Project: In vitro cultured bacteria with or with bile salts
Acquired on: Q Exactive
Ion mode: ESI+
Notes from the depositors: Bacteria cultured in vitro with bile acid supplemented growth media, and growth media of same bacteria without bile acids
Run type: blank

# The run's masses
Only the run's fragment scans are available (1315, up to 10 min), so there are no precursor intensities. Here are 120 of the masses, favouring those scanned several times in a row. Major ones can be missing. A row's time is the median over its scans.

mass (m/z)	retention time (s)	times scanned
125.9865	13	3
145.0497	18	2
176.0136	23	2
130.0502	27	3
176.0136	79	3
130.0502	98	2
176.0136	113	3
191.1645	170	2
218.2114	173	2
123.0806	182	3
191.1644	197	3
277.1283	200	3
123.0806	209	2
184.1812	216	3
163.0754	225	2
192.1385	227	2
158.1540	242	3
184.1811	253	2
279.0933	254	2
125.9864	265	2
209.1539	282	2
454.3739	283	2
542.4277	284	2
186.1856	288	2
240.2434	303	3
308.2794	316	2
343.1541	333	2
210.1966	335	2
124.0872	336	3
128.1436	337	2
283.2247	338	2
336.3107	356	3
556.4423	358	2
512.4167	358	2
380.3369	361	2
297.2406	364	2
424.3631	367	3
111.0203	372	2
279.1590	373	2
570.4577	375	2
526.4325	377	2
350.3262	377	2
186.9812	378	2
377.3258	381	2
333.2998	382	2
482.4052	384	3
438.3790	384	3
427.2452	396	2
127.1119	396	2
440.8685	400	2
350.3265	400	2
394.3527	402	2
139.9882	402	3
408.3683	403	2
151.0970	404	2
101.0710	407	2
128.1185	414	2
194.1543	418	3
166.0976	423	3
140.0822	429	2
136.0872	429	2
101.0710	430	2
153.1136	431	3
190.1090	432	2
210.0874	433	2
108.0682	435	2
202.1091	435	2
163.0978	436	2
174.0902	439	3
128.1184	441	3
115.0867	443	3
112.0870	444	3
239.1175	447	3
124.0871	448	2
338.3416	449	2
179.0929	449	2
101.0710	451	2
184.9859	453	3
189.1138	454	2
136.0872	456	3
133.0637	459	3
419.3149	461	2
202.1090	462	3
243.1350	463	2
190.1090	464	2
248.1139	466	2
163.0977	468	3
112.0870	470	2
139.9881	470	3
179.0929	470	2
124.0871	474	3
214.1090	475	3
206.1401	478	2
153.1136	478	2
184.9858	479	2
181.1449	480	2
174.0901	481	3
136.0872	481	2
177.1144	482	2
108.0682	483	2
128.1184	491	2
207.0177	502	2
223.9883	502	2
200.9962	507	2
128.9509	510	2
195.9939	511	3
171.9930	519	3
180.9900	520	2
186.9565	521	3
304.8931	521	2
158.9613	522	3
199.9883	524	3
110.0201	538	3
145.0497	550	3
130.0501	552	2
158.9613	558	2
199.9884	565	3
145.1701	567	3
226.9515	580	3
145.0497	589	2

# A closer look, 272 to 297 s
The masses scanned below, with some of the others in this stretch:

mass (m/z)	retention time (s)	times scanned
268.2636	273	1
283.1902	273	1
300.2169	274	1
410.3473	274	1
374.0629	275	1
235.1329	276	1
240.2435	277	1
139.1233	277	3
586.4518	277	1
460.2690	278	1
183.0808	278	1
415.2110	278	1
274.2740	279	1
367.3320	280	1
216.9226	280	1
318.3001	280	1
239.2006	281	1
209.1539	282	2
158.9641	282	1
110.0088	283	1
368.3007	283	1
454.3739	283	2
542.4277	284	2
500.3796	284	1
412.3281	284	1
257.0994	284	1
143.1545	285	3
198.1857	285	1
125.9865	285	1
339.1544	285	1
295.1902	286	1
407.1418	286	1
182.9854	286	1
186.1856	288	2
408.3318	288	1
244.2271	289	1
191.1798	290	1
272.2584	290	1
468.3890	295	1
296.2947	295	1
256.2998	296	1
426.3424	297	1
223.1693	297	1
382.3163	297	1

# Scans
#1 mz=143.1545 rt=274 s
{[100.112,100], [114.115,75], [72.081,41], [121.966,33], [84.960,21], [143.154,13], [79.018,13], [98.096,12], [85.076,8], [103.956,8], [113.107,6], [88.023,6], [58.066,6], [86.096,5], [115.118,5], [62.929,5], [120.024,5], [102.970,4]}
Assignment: Likely formula C8H18N2 ([M+H]+, ion C8H19N2+).
Annotated peaks:
  m/z 58.066 C3H8N+ (C5H11N lost)
  m/z 72.081 C4H10N+ (C4H9N lost)
  m/z 85.076 C4H9N2+ (C4H10 lost)
  m/z 86.096 C5H12N+ (C3H7N lost)
  m/z 98.096 C6H12N+ (C2H7N lost)
  m/z 100.112 C6H14N+ (C2H5N lost)
  m/z 113.107 C6H13N2+ (C2H6 lost)
  m/z 143.154 precursor

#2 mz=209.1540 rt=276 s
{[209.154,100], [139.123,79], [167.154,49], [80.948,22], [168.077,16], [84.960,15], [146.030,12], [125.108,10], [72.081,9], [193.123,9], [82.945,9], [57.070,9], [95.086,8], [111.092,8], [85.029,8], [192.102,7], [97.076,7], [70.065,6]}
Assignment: Tentative composition C13H21O2+. This scan alone may not settle the call. Some main peaks are unassigned, so the spectrum may be mixed.

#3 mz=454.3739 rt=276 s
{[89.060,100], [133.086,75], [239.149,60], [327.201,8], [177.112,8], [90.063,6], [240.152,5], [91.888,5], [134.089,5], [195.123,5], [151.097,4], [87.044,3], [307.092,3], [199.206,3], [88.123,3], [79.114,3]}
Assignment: Likely formula C23H48O7 ([M+NH4]+, ion C23H52NO7+).
Annotated peaks:
  m/z 89.060 C4H9O2+
  m/z 133.086 C6H13O3+
  m/z 151.097 C6H15O4+
  m/z 177.112 C8H17O4+
  m/z 195.123 C8H19O5+
  m/z 239.149 C10H23O6+

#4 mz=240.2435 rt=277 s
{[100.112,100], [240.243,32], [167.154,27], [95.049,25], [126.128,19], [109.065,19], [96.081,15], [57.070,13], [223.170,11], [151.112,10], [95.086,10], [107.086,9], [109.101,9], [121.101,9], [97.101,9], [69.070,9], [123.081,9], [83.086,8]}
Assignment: Tentative composition C14H30N3+. The call may need more than this one scan.
Annotated peaks:
  m/z 57.070 C4H9+
  m/z 69.070 C5H9+
  m/z 83.086 C6H11+
  m/z 95.086 C7H11+
  m/z 96.081 C6H10N+
  m/z 97.101 C7H13+
  m/z 100.112 C6H14N+
  m/z 107.086 C8H11+
  m/z 109.101 C8H13+
  m/z 121.101 C9H13+
  m/z 126.128 C8H16N+
  m/z 167.154 C10H19N2+ (C4H11N lost)
  m/z 240.243 precursor

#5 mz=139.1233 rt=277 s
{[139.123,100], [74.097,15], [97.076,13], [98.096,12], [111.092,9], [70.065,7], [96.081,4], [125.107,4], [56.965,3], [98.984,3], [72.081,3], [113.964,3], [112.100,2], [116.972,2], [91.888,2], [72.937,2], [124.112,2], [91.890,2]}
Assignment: Tentative composition C8H15N2+. The call may need more than this one scan.
Annotated peaks:
  m/z 70.065 C4H8N+ (C4H7N lost)
  m/z 72.081 C4H10N+ (C4H5N lost)
  m/z 74.097 C4H12N+ (C4H3N lost)
  m/z 96.081 C6H10N+ (C2H5N lost)
  m/z 97.076 C5H9N2+ (C3H6 lost)
  m/z 98.096 C6H12N+ (C2H3N lost)
  m/z 111.092 C6H11N2+ (C2H4 lost)
  m/z 125.107 C7H13N2+ (CH2 lost)
  m/z 139.123 precursor

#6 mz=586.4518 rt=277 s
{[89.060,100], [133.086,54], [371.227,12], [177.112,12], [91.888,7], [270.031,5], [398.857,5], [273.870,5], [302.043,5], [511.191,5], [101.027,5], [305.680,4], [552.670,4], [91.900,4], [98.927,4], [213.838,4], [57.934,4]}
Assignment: Likely formula C29H60O10 ([M+NH4]+, ion C29H64NO10+). Likely class: Organooxygen compounds.
Annotated peaks:
  m/z 89.060 C4H9O2+
  m/z 133.086 C6H13O3+
  m/z 177.112 C8H17O4+
  m/z 371.227 C16H35O9+
Possible structures for C29H60O10 [M+NH4]+ (probability):
  CCCCCCCCCCCOCCOCCOCCOCCOCCOCCOCCOCCOCCO (13%)
  something else (87%)

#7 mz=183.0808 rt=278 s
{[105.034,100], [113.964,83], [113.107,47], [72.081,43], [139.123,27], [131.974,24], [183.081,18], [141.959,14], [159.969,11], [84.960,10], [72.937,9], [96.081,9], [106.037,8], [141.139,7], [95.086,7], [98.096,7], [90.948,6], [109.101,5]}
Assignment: Tentative composition C13H11O+. The call may need more than this one scan. Some main peaks are unassigned, so the spectrum may be mixed.

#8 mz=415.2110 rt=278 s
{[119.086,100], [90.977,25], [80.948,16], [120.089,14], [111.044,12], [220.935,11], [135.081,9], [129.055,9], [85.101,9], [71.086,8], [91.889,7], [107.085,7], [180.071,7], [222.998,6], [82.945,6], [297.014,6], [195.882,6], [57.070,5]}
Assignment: Tentative composition C24H31O6+.
Annotated peaks:
  m/z 57.070 C4H9+
  m/z 71.086 C5H11+
  m/z 85.101 C6H13+
  m/z 107.085 C8H11+
  m/z 111.044 C6H7O2+
  m/z 119.086 C9H11+
  m/z 129.055 C6H9O3+
  m/z 135.081 C9H11O+

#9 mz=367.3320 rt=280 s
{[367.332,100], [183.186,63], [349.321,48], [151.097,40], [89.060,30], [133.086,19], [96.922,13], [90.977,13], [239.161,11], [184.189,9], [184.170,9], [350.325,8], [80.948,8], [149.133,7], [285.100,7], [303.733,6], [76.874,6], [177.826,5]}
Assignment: Likely formula C22H42N2O2 ([M+H]+, ion C22H43N2O2+).
Annotated peaks:
  m/z 149.133 C11H17+
  m/z 183.186 C11H23N2+
  m/z 184.170 C11H22NO+
  m/z 349.321 C22H41N2O+ (H2O lost)
  m/z 367.332 precursor
Possible structures for C22H42N2O2 [M+H]+ (probability):
  1,13-diazacyclotetracosane-2,14-dione, O=C1CCCCCCCCCCNC(=O)CCCCCCCCCCN1 (49%)
  something else (51%)

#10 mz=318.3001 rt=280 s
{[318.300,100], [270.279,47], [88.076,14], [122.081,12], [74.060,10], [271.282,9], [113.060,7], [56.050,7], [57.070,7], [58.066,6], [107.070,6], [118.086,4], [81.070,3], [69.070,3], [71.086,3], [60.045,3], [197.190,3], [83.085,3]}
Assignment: The ion is C18H40NO3+. Likely class: Organonitrogen compounds.
Annotated peaks:
  m/z 56.050 C3H6N+
  m/z 57.070 C4H9+
  m/z 58.066 C3H8N+
  m/z 60.045 C2H6NO+
  m/z 69.070 C5H9+
  m/z 71.086 C5H11+
  m/z 74.060 C3H8NO+
  m/z 81.070 C6H9+
  m/z 83.085 C6H11+
  m/z 88.076 C4H10NO+
  m/z 107.070 C4H11O3+
  m/z 113.060 C6H9O2+
  m/z 118.086 C5H12NO2+
  m/z 122.081 C4H12NO3+
  m/z 270.279 C17H36NO+ (CH4O2 lost)
  m/z 318.300 precursor

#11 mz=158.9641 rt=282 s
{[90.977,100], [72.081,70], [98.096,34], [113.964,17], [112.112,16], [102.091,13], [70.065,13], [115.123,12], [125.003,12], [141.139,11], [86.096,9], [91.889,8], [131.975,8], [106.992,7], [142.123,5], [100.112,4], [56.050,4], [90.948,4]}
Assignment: Formula: undetermined. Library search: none.

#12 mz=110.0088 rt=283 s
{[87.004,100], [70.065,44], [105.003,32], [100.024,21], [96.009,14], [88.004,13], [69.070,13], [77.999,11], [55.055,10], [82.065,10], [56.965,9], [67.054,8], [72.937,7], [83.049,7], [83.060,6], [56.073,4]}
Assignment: Probably not a sample metabolite as such: magnesium adduct ion, MgC3H4NO2+.

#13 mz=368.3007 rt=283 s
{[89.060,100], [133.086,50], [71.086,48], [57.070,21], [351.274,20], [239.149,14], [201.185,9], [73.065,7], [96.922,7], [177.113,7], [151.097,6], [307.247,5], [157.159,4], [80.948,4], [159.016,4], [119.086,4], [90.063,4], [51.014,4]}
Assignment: Likely formula C18H38O6 ([M+NH4]+, ion C18H42NO6+). Likely class: Organooxygen compounds.
Annotated peaks:
  m/z 57.070 C4H9+
  m/z 71.086 C5H11+
  m/z 73.065 C4H9O+
  m/z 89.060 C4H9O2+
  m/z 133.086 C6H13O3+
  m/z 151.097 C6H15O4+
  m/z 157.159 C10H21O+
  m/z 177.113 C8H17O4+
  m/z 201.185 C12H25O2+
  m/z 239.149 C10H23O6+
  m/z 307.247 C16H35O5+ (C2H7NO lost)
  m/z 351.274 C18H39O6+ (NH3 lost)
Possible structures for C18H38O6 [M+NH4]+ (probability):
  3,6,9,12,15-Pentaoxatricosan-1-ol, CCCCCCCCOCCOCCOCCOCCOCCO (29%)
  CCC(C)CCCCOCCOCCOCCOCCOCCO (11%)
  something else (60%)

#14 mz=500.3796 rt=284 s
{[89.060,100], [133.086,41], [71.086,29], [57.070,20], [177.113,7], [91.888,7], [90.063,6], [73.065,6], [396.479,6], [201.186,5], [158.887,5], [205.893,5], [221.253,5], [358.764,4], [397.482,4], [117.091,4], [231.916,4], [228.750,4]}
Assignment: Tentatively CCCCCCCCOCCOCCOCCOCCOCCOCCOCCOCCO (C24H50O9, [M+NH4]+). Likely class: Organooxygen compounds.
Annotated peaks:
  m/z 57.070 C4H9+
  m/z 71.086 C5H11+
  m/z 73.065 C4H9O+
  m/z 89.060 C4H9O2+
  m/z 117.091 C6H13O2+
  m/z 133.086 C6H13O3+
  m/z 177.113 C8H17O4+
Possible structures for C24H50O9 [M+NH4]+ (probability):
  CCCCCCCCOCCOCCOCCOCCOCCOCCOCCOCCO (62%)
  something else (38%)

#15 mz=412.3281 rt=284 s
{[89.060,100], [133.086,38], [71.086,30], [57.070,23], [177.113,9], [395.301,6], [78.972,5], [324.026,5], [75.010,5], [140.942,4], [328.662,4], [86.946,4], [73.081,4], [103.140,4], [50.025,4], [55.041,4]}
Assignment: Likely formula C20H42O7 ([M+NH4]+, ion C20H46NO7+). Likely class: Organooxygen compounds.
Annotated peaks:
  m/z 57.070 C4H9+
  m/z 71.086 C5H11+
  m/z 89.060 C4H9O2+
  m/z 133.086 C6H13O3+
  m/z 177.113 C8H17O4+
  m/z 395.301 C20H43O7+ (NH3 lost)
Possible structures for C20H42O7 [M+NH4]+ (probability):
  CCCCCCCCOCCOCCOCCOCCOCCOCCO (47%)
  CCCCC(CC)COCCOCCOCCOCCOCCOCCO (4%)
  something else (49%)

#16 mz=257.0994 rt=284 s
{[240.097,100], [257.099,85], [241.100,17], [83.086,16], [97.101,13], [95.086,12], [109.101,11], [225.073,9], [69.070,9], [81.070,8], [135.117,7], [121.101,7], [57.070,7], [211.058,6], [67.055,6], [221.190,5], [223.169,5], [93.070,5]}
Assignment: Candidate ion formulas, none certain: C16H17OS+ 0.63; C10H18NaO6+ 0.15. Under C16H17OS+: assigned product ions: 225.073 C15H13S+, 211.058 C14H11S+, 121.101 C9H13+, 109.101 C8H13+, 95.086 C7H11+, 93.070 C7H9+, 83.086 C6H11+, 81.070 C6H9+, 69.070 C5H9+, 67.055 C5H7+, 57.070 C4H9+. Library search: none.

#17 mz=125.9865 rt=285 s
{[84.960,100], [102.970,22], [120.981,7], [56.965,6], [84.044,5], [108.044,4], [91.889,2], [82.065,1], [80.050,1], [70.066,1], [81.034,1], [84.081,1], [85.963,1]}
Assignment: Probably not a sample metabolite as such: calcium adduct ion, CaC3H4NO2+.

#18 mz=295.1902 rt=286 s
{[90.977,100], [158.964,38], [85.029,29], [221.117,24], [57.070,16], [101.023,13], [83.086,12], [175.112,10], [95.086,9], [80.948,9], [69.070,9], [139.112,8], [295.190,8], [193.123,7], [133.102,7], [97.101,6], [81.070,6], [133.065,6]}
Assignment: Tentative composition C17H27O4+. Some main peaks are unassigned, so the spectrum may be mixed.

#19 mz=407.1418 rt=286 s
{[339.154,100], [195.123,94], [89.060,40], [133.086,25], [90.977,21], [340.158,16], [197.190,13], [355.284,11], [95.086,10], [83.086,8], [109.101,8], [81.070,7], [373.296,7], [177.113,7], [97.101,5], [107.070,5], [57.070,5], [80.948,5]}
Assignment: Low-mass fragments fit 133.086 C6H13O3+, 109.101 C8H13+, 97.101 C7H13+, 95.086 C7H11+, 89.060 C4H9O2+, 83.086 C6H11+, 81.070 C6H9+. Often a marker: 133.086 (polyethylene glycol unit), 89.060 (polyethylene glycol unit); isomers are possible. Formula: undetermined. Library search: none.

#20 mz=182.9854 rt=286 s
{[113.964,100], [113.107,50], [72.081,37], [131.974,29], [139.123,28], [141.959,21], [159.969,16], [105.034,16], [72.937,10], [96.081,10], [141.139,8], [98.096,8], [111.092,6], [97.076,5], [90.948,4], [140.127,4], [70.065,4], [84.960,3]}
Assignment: Likely inorganic or metal-containing ion.

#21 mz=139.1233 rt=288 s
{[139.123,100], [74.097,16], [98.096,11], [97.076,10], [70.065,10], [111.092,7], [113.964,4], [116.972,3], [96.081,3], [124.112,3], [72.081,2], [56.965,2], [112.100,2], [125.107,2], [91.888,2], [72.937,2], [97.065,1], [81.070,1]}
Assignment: Tentative composition C8H15N2+. This scan alone may not settle the call.
Annotated peaks:
  m/z 70.065 C4H8N+ (C4H7N lost)
  m/z 72.081 C4H10N+ (C4H5N lost)
  m/z 74.097 C4H12N+ (C4H3N lost)
  m/z 81.070 C6H9+ (C2H6N2 lost)
  m/z 96.081 C6H10N+ (C2H5N lost)
  m/z 97.076 C5H9N2+ (C3H6 lost)
  m/z 98.096 C6H12N+ (C2H3N lost)
  m/z 111.092 C6H11N2+ (C2H4 lost)
  m/z 125.107 C7H13N2+ (CH2 lost)
  m/z 139.123 precursor

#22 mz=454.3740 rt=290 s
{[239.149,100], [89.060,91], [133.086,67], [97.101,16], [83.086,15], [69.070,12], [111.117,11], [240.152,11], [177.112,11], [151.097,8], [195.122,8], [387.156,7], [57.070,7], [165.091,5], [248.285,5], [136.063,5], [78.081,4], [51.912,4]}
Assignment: [M+NH4]+ of C23H48O7; a weak lead is CCCCCCCCCCCOCCOCCOCCOCCOCCOCCO or something close to it.
Annotated peaks:
  m/z 57.070 C4H9+
  m/z 69.070 C5H9+
  m/z 83.086 C6H11+
  m/z 89.060 C4H9O2+
  m/z 97.101 C7H13+
  m/z 111.117 C8H15+
  m/z 133.086 C6H13O3+
  m/z 151.097 C6H15O4+
  m/z 165.091 C10H13O2+
  m/z 177.112 C8H17O4+
  m/z 195.122 C8H19O5+
  m/z 239.149 C10H23O6+

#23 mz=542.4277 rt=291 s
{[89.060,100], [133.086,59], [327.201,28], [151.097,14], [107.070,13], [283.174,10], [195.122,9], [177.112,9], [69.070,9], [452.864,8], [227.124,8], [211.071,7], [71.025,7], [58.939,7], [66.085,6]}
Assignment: Likely formula C27H56O9 ([M+NH4]+, ion C27H60NO9+).
Annotated peaks:
  m/z 69.070 C5H9+
  m/z 89.060 C4H9O2+
  m/z 107.070 C4H11O3+
  m/z 133.086 C6H13O3+
  m/z 151.097 C6H15O4+
  m/z 177.112 C8H17O4+
  m/z 195.122 C8H19O5+
  m/z 327.201 C14H31O8+
Possible structures for C27H56O9 [M+NH4]+ (probability):
  CCCCCCCCCCCOCCOCCOCCOCCOCCOCCOCCOCCO (13%)
  something else (87%)

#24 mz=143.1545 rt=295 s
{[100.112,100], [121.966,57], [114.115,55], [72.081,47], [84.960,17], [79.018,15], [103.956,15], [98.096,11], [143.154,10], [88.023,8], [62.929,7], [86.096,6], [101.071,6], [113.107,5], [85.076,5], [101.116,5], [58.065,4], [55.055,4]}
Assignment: Likely formula C8H18N2 ([M+H]+, ion C8H19N2+).
Annotated peaks:
  m/z 58.065 C3H8N+ (C5H11N lost)
  m/z 72.081 C4H10N+ (C4H9N lost)
  m/z 85.076 C4H9N2+ (C4H10 lost)
  m/z 86.096 C5H12N+ (C3H7N lost)
  m/z 98.096 C6H12N+ (C2H7N lost)
  m/z 100.112 C6H14N+ (C2H5N lost)
  m/z 113.107 C6H13N2+ (C2H6 lost)
  m/z 143.154 precursor

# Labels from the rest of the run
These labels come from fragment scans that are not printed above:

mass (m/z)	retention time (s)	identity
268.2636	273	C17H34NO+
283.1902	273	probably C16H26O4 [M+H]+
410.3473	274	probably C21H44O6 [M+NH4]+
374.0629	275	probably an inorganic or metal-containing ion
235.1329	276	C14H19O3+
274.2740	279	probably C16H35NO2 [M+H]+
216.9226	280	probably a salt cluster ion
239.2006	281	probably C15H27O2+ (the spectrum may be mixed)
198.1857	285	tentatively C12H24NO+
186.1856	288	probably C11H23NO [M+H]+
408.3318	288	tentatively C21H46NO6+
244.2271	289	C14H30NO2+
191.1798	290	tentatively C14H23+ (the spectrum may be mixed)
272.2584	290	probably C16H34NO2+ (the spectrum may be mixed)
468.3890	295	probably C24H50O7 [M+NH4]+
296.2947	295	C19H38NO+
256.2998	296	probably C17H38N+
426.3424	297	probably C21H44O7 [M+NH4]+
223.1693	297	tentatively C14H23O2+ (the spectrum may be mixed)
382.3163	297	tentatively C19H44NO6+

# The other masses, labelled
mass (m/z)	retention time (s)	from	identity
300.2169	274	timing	probably [M+NH4]+ of the molecule that gives 283.1902 (C16H26O4)
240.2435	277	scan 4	tentatively C14H30N3+
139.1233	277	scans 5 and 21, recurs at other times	tentatively C8H15N2+ (perhaps background, or a peak's tail)
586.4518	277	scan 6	probably C29H60O10 [M+NH4]+
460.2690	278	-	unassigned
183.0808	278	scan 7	tentatively C13H11O+ (the spectrum may be mixed)
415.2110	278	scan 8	tentatively C24H31O6+
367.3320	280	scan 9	probably C22H42N2O2 [M+H]+
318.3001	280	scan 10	C18H40NO3+
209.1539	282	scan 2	tentatively C13H21O2+ (the spectrum may be mixed)
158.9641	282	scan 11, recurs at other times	unassigned (perhaps background, or a peak's tail)
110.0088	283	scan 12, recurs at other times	probably a magnesium adduct ion (perhaps background, or a peak's tail)
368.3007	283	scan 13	probably C18H38O6 [M+NH4]+
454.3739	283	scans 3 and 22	tentatively CCCCCCCCCCCOCCOCCOCCOCCOCCOCCO or an isomer, C23H48O7 [M+NH4]+, usually a lab contaminant
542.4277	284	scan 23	probably C27H56O9 [M+NH4]+
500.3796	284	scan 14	tentatively CCCCCCCCOCCOCCOCCOCCOCCOCCOCCOCCO, C24H50O9 [M+NH4]+, usually a lab contaminant
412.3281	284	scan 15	probably C20H42O7 [M+NH4]+
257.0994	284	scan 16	unassigned
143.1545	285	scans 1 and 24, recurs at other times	probably C8H18N2 [M+H]+ (perhaps background, or a peak's tail)
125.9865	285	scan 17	probably a calcium adduct ion
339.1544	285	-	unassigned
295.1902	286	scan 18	tentatively C17H27O4+ (the spectrum may be mixed)
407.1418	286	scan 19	unassigned
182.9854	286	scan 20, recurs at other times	probably an inorganic or metal-containing ion (perhaps background, or a peak's tail)

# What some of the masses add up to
- At 273 s, 2 masses probably come from one molecule, C16H26O4: 283.1902 [M+H]+ and 300.2169 [M+NH4]+.